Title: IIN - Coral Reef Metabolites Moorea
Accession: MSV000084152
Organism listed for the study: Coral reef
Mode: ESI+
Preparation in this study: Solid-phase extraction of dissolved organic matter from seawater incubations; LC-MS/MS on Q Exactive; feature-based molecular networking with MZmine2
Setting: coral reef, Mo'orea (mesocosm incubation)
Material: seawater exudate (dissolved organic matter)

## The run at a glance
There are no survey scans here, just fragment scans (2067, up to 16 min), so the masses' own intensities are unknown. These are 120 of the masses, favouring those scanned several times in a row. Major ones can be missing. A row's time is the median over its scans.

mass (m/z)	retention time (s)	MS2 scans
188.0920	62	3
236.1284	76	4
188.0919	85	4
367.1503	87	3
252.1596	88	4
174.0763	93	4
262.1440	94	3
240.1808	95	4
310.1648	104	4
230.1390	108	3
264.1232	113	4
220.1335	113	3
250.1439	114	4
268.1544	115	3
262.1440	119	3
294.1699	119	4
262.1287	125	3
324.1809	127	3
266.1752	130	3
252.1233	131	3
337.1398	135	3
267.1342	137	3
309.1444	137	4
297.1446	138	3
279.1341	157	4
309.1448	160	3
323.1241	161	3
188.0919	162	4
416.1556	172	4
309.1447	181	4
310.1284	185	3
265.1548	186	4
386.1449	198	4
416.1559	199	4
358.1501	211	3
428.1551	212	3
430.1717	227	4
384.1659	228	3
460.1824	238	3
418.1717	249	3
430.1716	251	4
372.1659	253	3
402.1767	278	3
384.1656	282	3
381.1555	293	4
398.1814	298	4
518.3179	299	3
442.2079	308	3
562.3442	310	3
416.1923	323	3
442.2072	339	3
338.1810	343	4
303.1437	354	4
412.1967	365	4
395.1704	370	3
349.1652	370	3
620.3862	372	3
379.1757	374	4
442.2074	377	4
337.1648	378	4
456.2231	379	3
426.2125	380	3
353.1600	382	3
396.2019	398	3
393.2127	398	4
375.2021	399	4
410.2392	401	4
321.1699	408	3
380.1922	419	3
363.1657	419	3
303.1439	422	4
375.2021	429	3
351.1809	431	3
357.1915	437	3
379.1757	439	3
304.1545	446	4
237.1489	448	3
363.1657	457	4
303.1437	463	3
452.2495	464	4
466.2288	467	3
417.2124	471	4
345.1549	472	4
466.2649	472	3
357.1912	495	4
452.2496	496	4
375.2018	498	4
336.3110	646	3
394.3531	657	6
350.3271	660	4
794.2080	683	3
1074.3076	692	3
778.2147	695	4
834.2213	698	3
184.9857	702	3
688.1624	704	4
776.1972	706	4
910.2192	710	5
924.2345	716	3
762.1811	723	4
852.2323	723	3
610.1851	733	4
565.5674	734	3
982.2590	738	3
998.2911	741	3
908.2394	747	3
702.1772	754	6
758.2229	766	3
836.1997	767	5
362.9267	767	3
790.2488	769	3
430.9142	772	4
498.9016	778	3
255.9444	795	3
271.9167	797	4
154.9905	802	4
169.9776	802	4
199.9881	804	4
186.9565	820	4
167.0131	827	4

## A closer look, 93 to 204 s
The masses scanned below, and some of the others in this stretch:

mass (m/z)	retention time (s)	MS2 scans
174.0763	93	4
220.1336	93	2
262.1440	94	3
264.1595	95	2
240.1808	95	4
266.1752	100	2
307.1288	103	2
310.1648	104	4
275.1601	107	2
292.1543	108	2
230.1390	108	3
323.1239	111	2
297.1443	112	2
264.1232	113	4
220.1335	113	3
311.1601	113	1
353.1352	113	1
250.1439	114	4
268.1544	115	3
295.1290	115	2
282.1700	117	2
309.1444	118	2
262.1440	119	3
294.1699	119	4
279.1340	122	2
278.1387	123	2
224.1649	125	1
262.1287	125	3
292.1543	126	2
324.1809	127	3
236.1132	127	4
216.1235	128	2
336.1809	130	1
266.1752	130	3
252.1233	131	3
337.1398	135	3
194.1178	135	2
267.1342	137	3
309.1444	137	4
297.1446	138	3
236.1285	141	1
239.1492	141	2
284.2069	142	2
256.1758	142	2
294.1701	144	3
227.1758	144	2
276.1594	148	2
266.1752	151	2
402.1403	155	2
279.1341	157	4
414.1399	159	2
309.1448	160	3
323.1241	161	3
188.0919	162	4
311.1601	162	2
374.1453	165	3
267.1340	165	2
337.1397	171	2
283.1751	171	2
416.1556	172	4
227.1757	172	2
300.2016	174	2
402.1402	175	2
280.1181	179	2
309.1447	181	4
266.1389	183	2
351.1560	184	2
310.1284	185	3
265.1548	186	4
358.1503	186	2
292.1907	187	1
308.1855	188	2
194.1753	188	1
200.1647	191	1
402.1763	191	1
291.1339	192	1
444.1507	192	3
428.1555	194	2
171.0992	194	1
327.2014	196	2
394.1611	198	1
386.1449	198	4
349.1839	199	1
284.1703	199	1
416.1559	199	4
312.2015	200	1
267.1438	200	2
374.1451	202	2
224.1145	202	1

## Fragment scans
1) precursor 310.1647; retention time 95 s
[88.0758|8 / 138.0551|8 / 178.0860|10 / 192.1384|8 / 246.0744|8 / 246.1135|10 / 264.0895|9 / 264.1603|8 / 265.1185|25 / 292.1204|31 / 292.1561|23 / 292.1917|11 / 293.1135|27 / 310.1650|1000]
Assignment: Tentative composition C16H24NO5+. Another ion of the same compound would help confirm this.

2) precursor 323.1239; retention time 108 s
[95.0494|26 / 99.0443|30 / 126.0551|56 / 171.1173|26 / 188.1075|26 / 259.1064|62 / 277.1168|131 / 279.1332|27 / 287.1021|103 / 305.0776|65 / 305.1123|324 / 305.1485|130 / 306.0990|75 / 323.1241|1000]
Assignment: Composition C15H19N2O6+; not identified further.

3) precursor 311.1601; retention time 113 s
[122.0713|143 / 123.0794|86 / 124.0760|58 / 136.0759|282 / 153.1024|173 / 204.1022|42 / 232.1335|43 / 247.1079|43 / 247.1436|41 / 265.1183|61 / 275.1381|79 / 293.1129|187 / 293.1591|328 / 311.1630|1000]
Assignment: Likely metal adduct ion.

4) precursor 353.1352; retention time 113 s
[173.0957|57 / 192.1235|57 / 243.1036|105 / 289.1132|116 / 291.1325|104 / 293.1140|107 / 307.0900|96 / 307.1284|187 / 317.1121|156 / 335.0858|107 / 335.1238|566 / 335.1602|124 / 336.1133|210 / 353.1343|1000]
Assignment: Tentative composition C16H21N2O7+.

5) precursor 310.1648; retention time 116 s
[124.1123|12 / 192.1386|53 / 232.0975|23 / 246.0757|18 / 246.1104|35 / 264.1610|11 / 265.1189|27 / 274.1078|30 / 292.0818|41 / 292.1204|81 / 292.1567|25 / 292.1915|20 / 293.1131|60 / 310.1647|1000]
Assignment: Tentative composition C16H24NO5+.

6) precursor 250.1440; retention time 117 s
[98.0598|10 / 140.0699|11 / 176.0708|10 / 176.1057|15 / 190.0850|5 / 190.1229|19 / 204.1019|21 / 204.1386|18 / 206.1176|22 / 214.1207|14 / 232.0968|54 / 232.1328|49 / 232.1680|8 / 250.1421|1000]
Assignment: Precursor loses H2O to 232.1328, CH2O2 to 204.1386, C2H6O to 204.1019, C2H4O2 to 190.1229. By mass alone: 98.0598 C5H8NO+.

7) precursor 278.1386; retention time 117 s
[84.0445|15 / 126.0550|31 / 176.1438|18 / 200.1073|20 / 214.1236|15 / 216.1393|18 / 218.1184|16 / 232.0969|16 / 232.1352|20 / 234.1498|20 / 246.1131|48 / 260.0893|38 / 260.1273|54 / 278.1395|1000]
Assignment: Composition C15H20NO4+; not identified further.
Assigned peaks: 84.0445 = C4H6NO+ (C11H14O3 lost) | 126.0550 = C6H8NO2+ (C9H12O2 lost) | 176.1438 = C12H18N+ (C3H2O4 lost) | 200.1073 = C13H14NO+ (C2H6O3 lost) | 214.1236 = C14H16NO+ (CH2O2 + H2O lost) | 216.1393 = C14H18NO+ (CH2O3 lost) | 218.1184 = C13H16NO2+ (C2H4O2 lost) | 232.0969 = C13H14NO3+ (C2H6O lost) | 234.1498 = C14H20NO2+ (CO2 lost) | 246.1131 = C14H16NO3+ (CH4O lost) | 278.1395 = C15H20NO4+ (precursor)

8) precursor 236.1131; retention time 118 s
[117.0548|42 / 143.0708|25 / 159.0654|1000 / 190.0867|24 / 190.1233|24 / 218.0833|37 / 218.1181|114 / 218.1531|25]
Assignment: [M+NH4]+ of C9H14O6, probably triacetin, CC(=O)OCC(COC(C)=O)OC(C)=O.
Assigned peaks: 117.0548 = C5H9O3+ (C4H9NO3 lost) | 159.0654 = C7H11O4+ (C2H7NO2 lost)
Candidates for C9H14O6 [M+NH4]+, with the chance of each: 81% triacetin, CC(=O)OCC(COC(C)=O)OC(C)=O | 4% 1,1-diacetyloxypropan-2-yl acetate, CC(=O)OC(C)C(OC(C)=O)OC(C)=O | 15% something else

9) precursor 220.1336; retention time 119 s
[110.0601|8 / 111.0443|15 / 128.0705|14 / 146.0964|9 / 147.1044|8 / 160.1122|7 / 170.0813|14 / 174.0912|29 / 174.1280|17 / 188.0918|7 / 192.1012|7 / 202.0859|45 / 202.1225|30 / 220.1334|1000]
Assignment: Likely formula C13H17NO2 ([M+H]+, ion C13H18NO2+).
Assigned peaks: 110.0601 = C6H8NO+ (C7H10O lost) | 111.0443 = C6H7O2+ (C7H11N lost) | 128.0705 = C6H10NO2+ (C7H8 lost) | 146.0964 = C10H12N+ (C3H6O2 lost) | 147.1044 = C10H13N+• | 160.1122 = C11H14N+ (C2H4O2 lost) | 174.0912 = C11H12NO+ (C2H6O lost) | 174.1280 = C12H16N+ (CH2O2 lost) | 192.1012 = C11H14NO2+ (C2H4 lost) | 202.1225 = C13H16NO+ (H2O lost) | 220.1334 = C13H18NO2+ (precursor)

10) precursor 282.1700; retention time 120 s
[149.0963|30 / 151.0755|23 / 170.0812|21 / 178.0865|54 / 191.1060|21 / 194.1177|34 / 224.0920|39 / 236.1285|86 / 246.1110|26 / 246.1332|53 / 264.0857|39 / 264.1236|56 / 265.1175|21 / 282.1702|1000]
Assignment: Likely formula C15H23NO4 ([M+H]+, ion C15H24NO4+).
Assigned peaks: 149.0963 = C10H13O+ (C5H11NO3 lost) | 151.0755 = C9H11O2+ (C6H13NO2 lost) | 170.0812 = C8H12NO3+ (C7H12O lost) | 178.0865 = C10H12NO2+ (C5H12O2 lost) | 191.1060 = C12H15O2+ (C3H9NO2 lost) | 194.1177 = C11H16NO2+ (C4H8O2 lost) | 224.0920 = C11H14NO4+ (C4H10 lost) | 236.1285 = C13H18NO3+ (C2H6O lost) | 282.1702 = C15H24NO4+ (precursor)

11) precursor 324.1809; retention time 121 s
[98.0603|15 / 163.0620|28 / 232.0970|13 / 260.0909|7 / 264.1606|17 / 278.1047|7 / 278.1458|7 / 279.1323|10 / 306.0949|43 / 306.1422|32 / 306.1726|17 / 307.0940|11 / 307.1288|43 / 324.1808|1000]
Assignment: Tentative composition C17H26NO5+. This spectrum alone may not be enough to confirm it.

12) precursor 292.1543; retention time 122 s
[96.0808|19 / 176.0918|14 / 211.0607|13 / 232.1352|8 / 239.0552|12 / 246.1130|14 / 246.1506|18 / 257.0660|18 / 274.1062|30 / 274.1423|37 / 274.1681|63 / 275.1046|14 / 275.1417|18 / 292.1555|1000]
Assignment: Tentative composition C16H22NO4+.

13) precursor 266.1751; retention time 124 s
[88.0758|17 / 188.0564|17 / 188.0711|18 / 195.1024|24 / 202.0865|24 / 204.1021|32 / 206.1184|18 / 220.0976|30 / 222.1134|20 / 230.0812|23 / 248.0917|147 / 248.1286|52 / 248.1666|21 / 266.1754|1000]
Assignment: Tentative composition C15H24NO3+.

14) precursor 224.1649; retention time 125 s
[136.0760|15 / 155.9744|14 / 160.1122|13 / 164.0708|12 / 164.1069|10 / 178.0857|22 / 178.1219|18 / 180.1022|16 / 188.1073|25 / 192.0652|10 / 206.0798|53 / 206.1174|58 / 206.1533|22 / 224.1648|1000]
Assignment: Tentative composition C13H22NO2+.

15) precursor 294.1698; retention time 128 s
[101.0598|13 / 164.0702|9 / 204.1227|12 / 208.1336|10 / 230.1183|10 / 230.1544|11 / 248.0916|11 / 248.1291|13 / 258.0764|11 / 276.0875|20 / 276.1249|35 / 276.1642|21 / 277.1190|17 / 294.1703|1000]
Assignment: Tentative composition C16H24NO4+.
Assigned peaks: 101.0598 = C5H9O2+ (C11H15NO2 lost) | 164.0702 = C9H10NO2+ (C7H14O2 lost) | 204.1227 = C9H18NO4+ (C7H6 lost) | 208.1336 = C12H18NO2+ (C4H6O2 lost) | 230.1183 = C14H16NO2+ | 230.1544 = C15H20NO+ (CH2O2 + H2O lost) | 248.1291 = C14H18NO3+ (C2H6O lost) | 294.1703 = C16H24NO4+ (precursor)

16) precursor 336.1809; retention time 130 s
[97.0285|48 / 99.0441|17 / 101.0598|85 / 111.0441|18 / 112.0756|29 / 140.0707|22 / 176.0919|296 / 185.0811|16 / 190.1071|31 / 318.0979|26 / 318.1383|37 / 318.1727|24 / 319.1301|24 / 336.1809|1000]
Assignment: Tentative composition C18H26NO5+. This spectrum alone may not be enough to confirm it.
Assigned peaks: 97.0285 = C5H5O2+ | 99.0441 = C5H7O2+ | 101.0598 = C5H9O2+ | 111.0441 = C6H7O2+ | 176.0919 = C7H14NO4+ (C11H12O lost) | 185.0811 = C9H13O4+ (C9H13NO lost) | 190.1071 = C8H16NO4+ (C10H10O lost) | 336.1809 = C18H26NO5+ (precursor)

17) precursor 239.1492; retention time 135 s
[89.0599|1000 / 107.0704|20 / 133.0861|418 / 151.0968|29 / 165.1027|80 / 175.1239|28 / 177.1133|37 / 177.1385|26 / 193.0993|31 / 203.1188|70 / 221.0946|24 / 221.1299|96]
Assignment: [M+H]+ of C10H22O6; best candidate, uncertain: pentaethylene glycol, OCCOCCOCCOCCOCCO. This scan alone may not settle the call.
Assigned peaks: 89.0599 = C4H9O2+ (C6H14O4 lost) | 133.0861 = C6H13O3+ (C4H10O3 lost)
Candidates for C10H22O6 [M+H]+, with the chance of each: 50% pentaethylene glycol, OCCOCCOCCOCCOCCO | 50% something else

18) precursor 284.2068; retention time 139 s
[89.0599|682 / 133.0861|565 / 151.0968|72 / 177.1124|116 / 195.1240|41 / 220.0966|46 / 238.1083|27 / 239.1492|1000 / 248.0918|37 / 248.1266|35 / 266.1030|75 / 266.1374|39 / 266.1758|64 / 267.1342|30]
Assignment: [M+NH4]+ of C12H26O6; best candidate, uncertain: 3,6,9,12,15-Pentaoxaheptadecan-1-ol, CCOCCOCCOCCOCCOCCO. Class: Organooxygen compounds.
Assigned peaks: 89.0599 = C4H9O2+ | 133.0861 = C6H13O3+ | 151.0968 = C6H15O4+ (C6H15NO2 lost) | 239.1492 = C10H23O6+ (C2H7N lost)
Candidates for C12H26O6 [M+NH4]+, with the chance of each: 53% 3,6,9,12,15-Pentaoxaheptadecan-1-ol, CCOCCOCCOCCOCCOCCO | 47% something else

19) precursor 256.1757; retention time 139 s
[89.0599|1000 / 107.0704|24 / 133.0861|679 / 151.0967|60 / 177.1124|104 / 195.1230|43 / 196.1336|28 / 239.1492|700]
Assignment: Comes out with scan 17, and together they fit one molecule, C10H22O6, as [M+H]+ there and [M+NH4]+ here. pentaethylene glycol, OCCOCCOCCOCCOCCO; C10H22O6, [M+NH4]+. No standard was run. Class: Organooxygen compounds.
Assigned peaks: 89.0599 = C4H9O2+ | 133.0861 = C6H13O3+ | 151.0967 = C6H15O4+ (C4H11NO2 lost) | 177.1124 = C8H17O4+ | 195.1230 = C8H19O5+ (C2H7NO lost) | 239.1492 = C10H23O6+ (NH3 lost)
Candidates for C10H22O6 [M+NH4]+, with the chance of each: 91% pentaethylene glycol, OCCOCCOCCOCCOCCO | 9% something else

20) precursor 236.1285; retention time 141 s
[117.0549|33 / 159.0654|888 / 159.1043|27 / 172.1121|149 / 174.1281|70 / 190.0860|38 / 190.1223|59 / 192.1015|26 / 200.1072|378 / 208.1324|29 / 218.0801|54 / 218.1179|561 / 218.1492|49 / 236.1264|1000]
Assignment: Precursor loses H2O to 218.1179, 2 H2O to 200.1072, CH2O2 + H2O to 172.1121. By mass alone: 174.1281 C12H16N+, 172.1121 C12H14N+.

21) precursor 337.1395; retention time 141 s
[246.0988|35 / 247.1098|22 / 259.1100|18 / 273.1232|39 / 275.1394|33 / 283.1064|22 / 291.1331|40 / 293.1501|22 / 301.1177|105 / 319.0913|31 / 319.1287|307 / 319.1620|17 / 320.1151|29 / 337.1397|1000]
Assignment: Likely formula C16H20N2O6 ([M+H]+, ion C16H21N2O6+).
Assigned peaks: 273.1232 = C15H17N2O3+ (CH2O2 + H2O lost) | 275.1394 = C15H19N2O3+ (CH2O3 lost) | 293.1501 = C15H21N2O4+ (CO2 lost) | 301.1177 = C16H17N2O4+ (2 H2O lost) | 319.1287 = C16H19N2O5+ (H2O lost) | 337.1397 = C16H21N2O6+ (precursor)

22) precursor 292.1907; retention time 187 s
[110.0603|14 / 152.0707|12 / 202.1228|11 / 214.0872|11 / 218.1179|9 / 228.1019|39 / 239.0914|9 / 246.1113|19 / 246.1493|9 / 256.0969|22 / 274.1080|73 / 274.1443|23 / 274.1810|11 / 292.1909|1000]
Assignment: Tentative composition C17H26NO3+.

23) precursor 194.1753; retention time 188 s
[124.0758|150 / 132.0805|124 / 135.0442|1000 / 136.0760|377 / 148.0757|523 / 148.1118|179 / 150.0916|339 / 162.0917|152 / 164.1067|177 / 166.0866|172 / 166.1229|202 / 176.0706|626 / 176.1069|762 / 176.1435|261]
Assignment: Not annotated.

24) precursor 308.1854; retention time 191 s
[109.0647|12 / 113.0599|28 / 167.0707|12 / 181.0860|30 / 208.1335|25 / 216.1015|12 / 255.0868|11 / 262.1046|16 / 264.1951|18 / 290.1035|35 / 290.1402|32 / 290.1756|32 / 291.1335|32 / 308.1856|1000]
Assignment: Tentative composition C17H26NO4+. This scan alone may not settle the call.
Assigned peaks: 109.0647 = C7H9O+ (C10H17NO3 lost) | 113.0599 = C6H9O2+ (C11H17NO2 lost) | 167.0707 = C9H11O3+ (C8H15NO lost) | 181.0860 = C10H13O3+ (C7H13NO lost) | 208.1335 = C12H18NO2+ (C5H8O2 lost) | 290.1756 = C17H24NO3+ (H2O lost) | 308.1856 = C17H26NO4+ (precursor)

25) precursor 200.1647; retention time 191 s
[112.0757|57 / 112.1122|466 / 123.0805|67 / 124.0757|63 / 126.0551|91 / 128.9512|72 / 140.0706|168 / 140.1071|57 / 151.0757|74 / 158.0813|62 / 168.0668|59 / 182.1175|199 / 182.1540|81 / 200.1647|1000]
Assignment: Composition C11H22NO2+; not identified further. May be an in-source fragment.

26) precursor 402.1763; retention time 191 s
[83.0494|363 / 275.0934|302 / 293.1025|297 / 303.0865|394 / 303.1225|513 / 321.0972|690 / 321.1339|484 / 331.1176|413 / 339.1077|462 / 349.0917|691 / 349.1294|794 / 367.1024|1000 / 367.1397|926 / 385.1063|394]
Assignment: Likely formula C18H24O9 ([M+NH4]+, ion C18H28NO9+).
Assigned peaks: 83.0494 = C5H7O+ | 293.1025 = C15H17O6+ | 303.0865 = C16H15O6+ | 303.1225 = C17H19O5+ | 321.0972 = C16H17O7+ | 321.1339 = C17H21O6+ | 331.1176 = C18H19O6+ | 339.1077 = C16H19O8+ | 349.1294 = C18H21O7+ (2 H2O + NH3 lost) | 367.1397 = C18H23O8+ (H2O + NH3 lost)

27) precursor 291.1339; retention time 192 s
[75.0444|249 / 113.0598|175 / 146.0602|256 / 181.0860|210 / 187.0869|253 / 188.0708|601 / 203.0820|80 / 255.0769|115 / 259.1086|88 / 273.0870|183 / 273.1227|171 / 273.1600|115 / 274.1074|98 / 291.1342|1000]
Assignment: Tentative composition C15H19N2O4+. This scan alone may not settle the call.
Assigned peaks: 75.0444 = C3H7O2+ | 113.0598 = C6H9O2+ (C9H10N2O2 lost) | 146.0602 = C9H8NO+ (C6H11NO3 lost) | 181.0860 = C10H13O3+ (C5H6N2O lost) | 187.0869 = C11H11N2O+ (C4H8O3 lost) | 188.0708 = C11H10NO2+ (C4H9NO2 lost) | 203.0820 = C11H11N2O2+ (C4H8O2 lost) | 259.1086 = C14H15N2O3+ (CH4O lost) | 273.1227 = C15H17N2O3+ (H2O lost) | 274.1074 = C15H16NO4+ (NH3 lost) | 291.1342 = C15H19N2O4+ (precursor)

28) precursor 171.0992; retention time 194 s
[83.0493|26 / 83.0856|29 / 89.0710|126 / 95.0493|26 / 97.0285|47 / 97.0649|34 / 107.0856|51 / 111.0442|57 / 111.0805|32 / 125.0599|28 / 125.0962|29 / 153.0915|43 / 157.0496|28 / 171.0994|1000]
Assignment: Composition C7H16NaO3+; not identified further. Another ion of the same compound would help confirm this.

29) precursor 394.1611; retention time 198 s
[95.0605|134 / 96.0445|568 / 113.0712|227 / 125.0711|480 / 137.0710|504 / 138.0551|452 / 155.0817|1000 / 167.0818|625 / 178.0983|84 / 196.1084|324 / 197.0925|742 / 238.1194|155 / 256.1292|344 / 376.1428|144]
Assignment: Tentative composition C18H24N3O7+.
Assigned peaks: 95.0605 = C5H7N2+ | 96.0445 = C5H6NO+ | 113.0712 = C5H9N2O+ | 125.0711 = C6H9N2O+ | 137.0710 = C7H9N2O+ | 138.0551 = C7H8NO2+ | 155.0817 = C7H11N2O2+ | 167.0818 = C8H11N2O2+ | 178.0983 = C9H12N3O+ | 196.1084 = C9H14N3O2+ (C9H10O5 lost) | 197.0925 = C9H13N2O3+ (C9H11NO4 lost) | 238.1194 = C11H16N3O3+ (C7H8O4 lost) | 256.1292 = C11H18N3O4+ (C7H6O3 lost)

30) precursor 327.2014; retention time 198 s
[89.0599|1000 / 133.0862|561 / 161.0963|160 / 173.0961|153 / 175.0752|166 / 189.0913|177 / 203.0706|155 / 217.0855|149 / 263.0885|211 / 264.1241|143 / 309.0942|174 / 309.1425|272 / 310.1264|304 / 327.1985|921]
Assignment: By mass alone: 133.0862 C6H13O3+, 89.0599 C4H9O2+. Often a marker: 133.0862 (polyethylene glycol unit), 89.0599 (polyethylene glycol unit); isomers are possible.

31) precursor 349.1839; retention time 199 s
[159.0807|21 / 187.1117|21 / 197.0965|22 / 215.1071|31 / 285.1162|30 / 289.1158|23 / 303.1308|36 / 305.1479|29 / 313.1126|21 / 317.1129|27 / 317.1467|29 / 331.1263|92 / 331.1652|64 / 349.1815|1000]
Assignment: Unknown.

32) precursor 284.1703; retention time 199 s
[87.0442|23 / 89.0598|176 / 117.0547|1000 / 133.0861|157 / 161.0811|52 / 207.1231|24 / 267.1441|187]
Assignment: [M+NH4]+ of C11H22O7; best candidate, uncertain: COC(=O)COCCOCCOCCOCCO. Class: Carboxylic acids and derivatives.
Assigned peaks: 89.0598 = C4H9O2+ (C7H17NO5 lost) | 117.0547 = C5H9O3+ | 133.0861 = C6H13O3+ (C5H13NO4 lost) | 267.1441 = C11H23O7+ (NH3 lost)
Candidates for C11H22O7 [M+NH4]+, with the chance of each: 69% COC(=O)COCCOCCOCCOCCO | 31% something else

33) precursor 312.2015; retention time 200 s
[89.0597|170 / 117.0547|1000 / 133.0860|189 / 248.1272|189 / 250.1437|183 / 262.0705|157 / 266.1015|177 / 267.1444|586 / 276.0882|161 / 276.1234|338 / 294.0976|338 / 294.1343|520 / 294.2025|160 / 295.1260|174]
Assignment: Tentative composition C13H30NO7+. This scan alone may not settle the call.

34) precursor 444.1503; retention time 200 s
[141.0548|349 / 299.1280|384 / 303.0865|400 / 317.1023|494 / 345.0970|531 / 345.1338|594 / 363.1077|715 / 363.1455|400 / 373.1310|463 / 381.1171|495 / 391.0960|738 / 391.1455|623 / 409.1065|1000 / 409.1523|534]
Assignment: Likely formula C19H22O11 ([M+NH4]+, ion C19H26NO11+).
Assigned peaks: 141.0548 = C7H9O3+ | 299.1280 = C18H19O4+ | 303.0865 = C16H15O6+ | 317.1023 = C17H17O6+ | 345.0970 = C18H17O7+ | 363.1077 = C18H19O8+ | 381.1171 = C18H21O9+ (CH5NO2 lost)

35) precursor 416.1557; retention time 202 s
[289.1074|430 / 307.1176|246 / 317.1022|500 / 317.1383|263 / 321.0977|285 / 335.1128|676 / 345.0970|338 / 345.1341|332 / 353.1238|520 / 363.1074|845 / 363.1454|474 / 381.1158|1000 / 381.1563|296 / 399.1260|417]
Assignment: Likely formula C18H22O10 ([M+NH4]+, ion C18H26NO10+).
Assigned peaks: 289.1074 = C16H17O5+ | 307.1176 = C16H19O6+ (C2H7NO4 lost) | 317.1022 = C17H17O6+ | 321.0977 = C16H17O7+ | 335.1128 = C17H19O7+ | 345.0970 = C18H17O7+ | 353.1238 = C17H21O8+ (CH5NO2 lost) | 363.1074 = C18H19O8+ (2 H2O + NH3 lost)

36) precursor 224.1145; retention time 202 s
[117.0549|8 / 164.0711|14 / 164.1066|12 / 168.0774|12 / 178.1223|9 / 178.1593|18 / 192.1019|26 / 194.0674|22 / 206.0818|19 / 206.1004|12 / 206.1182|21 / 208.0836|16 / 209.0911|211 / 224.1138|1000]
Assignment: Likely formula C9H13N5O2 ([M+H]+, ion C9H14N5O2+).
Assigned peaks: 168.0774 = C7H10N3O2+ (C2H4N2 lost) | 194.0674 = C7H8N5O2+ (C2H6 lost) | 208.0836 = C8H10N5O2+ (CH4 lost) | 209.0911 = C8H11N5O2+• | 224.1138 = C9H14N5O2+ (precursor)

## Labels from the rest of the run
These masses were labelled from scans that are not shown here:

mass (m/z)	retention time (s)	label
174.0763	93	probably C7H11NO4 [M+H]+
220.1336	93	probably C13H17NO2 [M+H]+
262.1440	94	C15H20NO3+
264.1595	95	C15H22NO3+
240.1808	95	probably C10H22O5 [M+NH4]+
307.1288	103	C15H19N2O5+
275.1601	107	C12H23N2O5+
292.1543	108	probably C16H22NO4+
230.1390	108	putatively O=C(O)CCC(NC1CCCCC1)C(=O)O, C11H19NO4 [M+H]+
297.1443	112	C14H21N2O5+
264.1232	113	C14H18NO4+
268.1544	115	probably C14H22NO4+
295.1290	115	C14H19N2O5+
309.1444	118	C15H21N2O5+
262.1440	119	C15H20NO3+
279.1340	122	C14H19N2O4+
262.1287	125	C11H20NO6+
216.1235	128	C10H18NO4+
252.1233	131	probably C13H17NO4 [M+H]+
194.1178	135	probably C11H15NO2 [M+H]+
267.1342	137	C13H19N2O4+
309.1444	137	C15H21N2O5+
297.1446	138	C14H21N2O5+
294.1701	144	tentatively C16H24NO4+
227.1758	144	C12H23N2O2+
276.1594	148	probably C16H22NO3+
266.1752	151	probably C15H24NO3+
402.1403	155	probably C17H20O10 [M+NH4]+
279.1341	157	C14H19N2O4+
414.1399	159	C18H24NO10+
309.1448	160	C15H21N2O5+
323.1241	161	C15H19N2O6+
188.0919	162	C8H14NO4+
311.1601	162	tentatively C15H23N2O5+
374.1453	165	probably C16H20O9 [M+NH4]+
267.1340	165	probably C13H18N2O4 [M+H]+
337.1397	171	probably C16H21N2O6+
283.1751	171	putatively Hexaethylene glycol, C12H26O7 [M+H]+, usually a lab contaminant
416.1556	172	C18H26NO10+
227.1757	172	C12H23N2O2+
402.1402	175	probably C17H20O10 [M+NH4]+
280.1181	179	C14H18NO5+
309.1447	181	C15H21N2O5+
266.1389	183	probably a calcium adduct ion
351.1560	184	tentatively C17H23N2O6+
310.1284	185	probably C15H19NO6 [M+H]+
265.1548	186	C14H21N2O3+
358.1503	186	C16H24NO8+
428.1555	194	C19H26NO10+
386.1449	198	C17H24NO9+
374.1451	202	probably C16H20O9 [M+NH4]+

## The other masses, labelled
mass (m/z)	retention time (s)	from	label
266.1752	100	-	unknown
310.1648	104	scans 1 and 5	tentatively C16H24NO5+
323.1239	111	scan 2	probably C15H19N2O6+
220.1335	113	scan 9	probably C13H17NO2 [M+H]+
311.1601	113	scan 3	probably a metal adduct ion
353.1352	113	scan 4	tentatively C16H21N2O7+
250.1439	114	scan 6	unknown
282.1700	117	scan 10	probably C15H23NO4 [M+H]+
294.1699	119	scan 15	tentatively C16H24NO4+
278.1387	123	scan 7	C15H20NO4+
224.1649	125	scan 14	tentatively C13H22NO2+
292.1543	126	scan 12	tentatively C16H22NO4+
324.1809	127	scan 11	tentatively C17H26NO5+
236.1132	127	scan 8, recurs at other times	likely triacetin, C9H14O6 [M+NH4]+ (perhaps background, or a peak's tail)
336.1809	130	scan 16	tentatively C18H26NO5+
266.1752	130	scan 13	tentatively C15H24NO3+
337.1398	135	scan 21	probably C16H20N2O6 [M+H]+
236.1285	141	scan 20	unknown
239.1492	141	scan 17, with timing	probably [M+H]+ of the molecule that gives 256.1758 (pentaethylene glycol), usually a lab contaminant
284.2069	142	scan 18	tentatively 3,6,9,12,15-Pentaoxaheptadecan-1-ol, C12H26O6 [M+NH4]+, usually a lab contaminant
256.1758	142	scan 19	pentaethylene glycol, C10H22O6 [M+NH4]+, usually a lab contaminant
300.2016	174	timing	probably [M+NH4]+ of the molecule that gives 283.1751 (putatively Hexaethylene glycol), usually a lab contaminant
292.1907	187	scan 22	tentatively C17H26NO3+
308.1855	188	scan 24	tentatively C17H26NO4+
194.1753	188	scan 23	unknown
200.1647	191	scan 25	probably C11H22NO2+
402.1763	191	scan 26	probably C18H24O9 [M+NH4]+
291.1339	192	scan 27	tentatively C15H19N2O4+
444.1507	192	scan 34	probably C19H22O11 [M+NH4]+
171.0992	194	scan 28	probably C7H16NaO3+
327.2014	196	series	likely a PEG-type polymer or detergent, in a series with steps of C2H4O
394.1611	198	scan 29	tentatively C18H24N3O7+
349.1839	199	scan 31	unknown
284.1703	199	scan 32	tentatively COC(=O)COCCOCCOCCOCCO, C11H22O7 [M+NH4]+, usually a lab contaminant
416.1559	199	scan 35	probably C18H22O10 [M+NH4]+
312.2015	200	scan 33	tentatively C13H30NO7+
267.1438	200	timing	probably [M+H]+ of the molecule that gives 284.1703 (tentatively COC(=O)COCCOCCOCCOCCO), usually a lab contaminant
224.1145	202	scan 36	probably C9H13N5O2 [M+H]+

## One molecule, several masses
- At 142 s, 2 masses probably come from one molecule, pentaethylene glycol (C10H22O6), usually a lab contaminant: 256.1758 [M+NH4]+ and 239.1492 [M+H]+.
- At 171 s, 2 masses probably come from one molecule, putatively Hexaethylene glycol (C12H26O7), usually a lab contaminant: 283.1751 [M+H]+ and 300.2016 [M+NH4]+.
- At 199 s, 2 masses probably come from one molecule, tentatively COC(=O)COCCOCCOCCOCCO (C11H22O7), usually a lab contaminant: 284.1703 [M+NH4]+ and 267.1438 [M+H]+.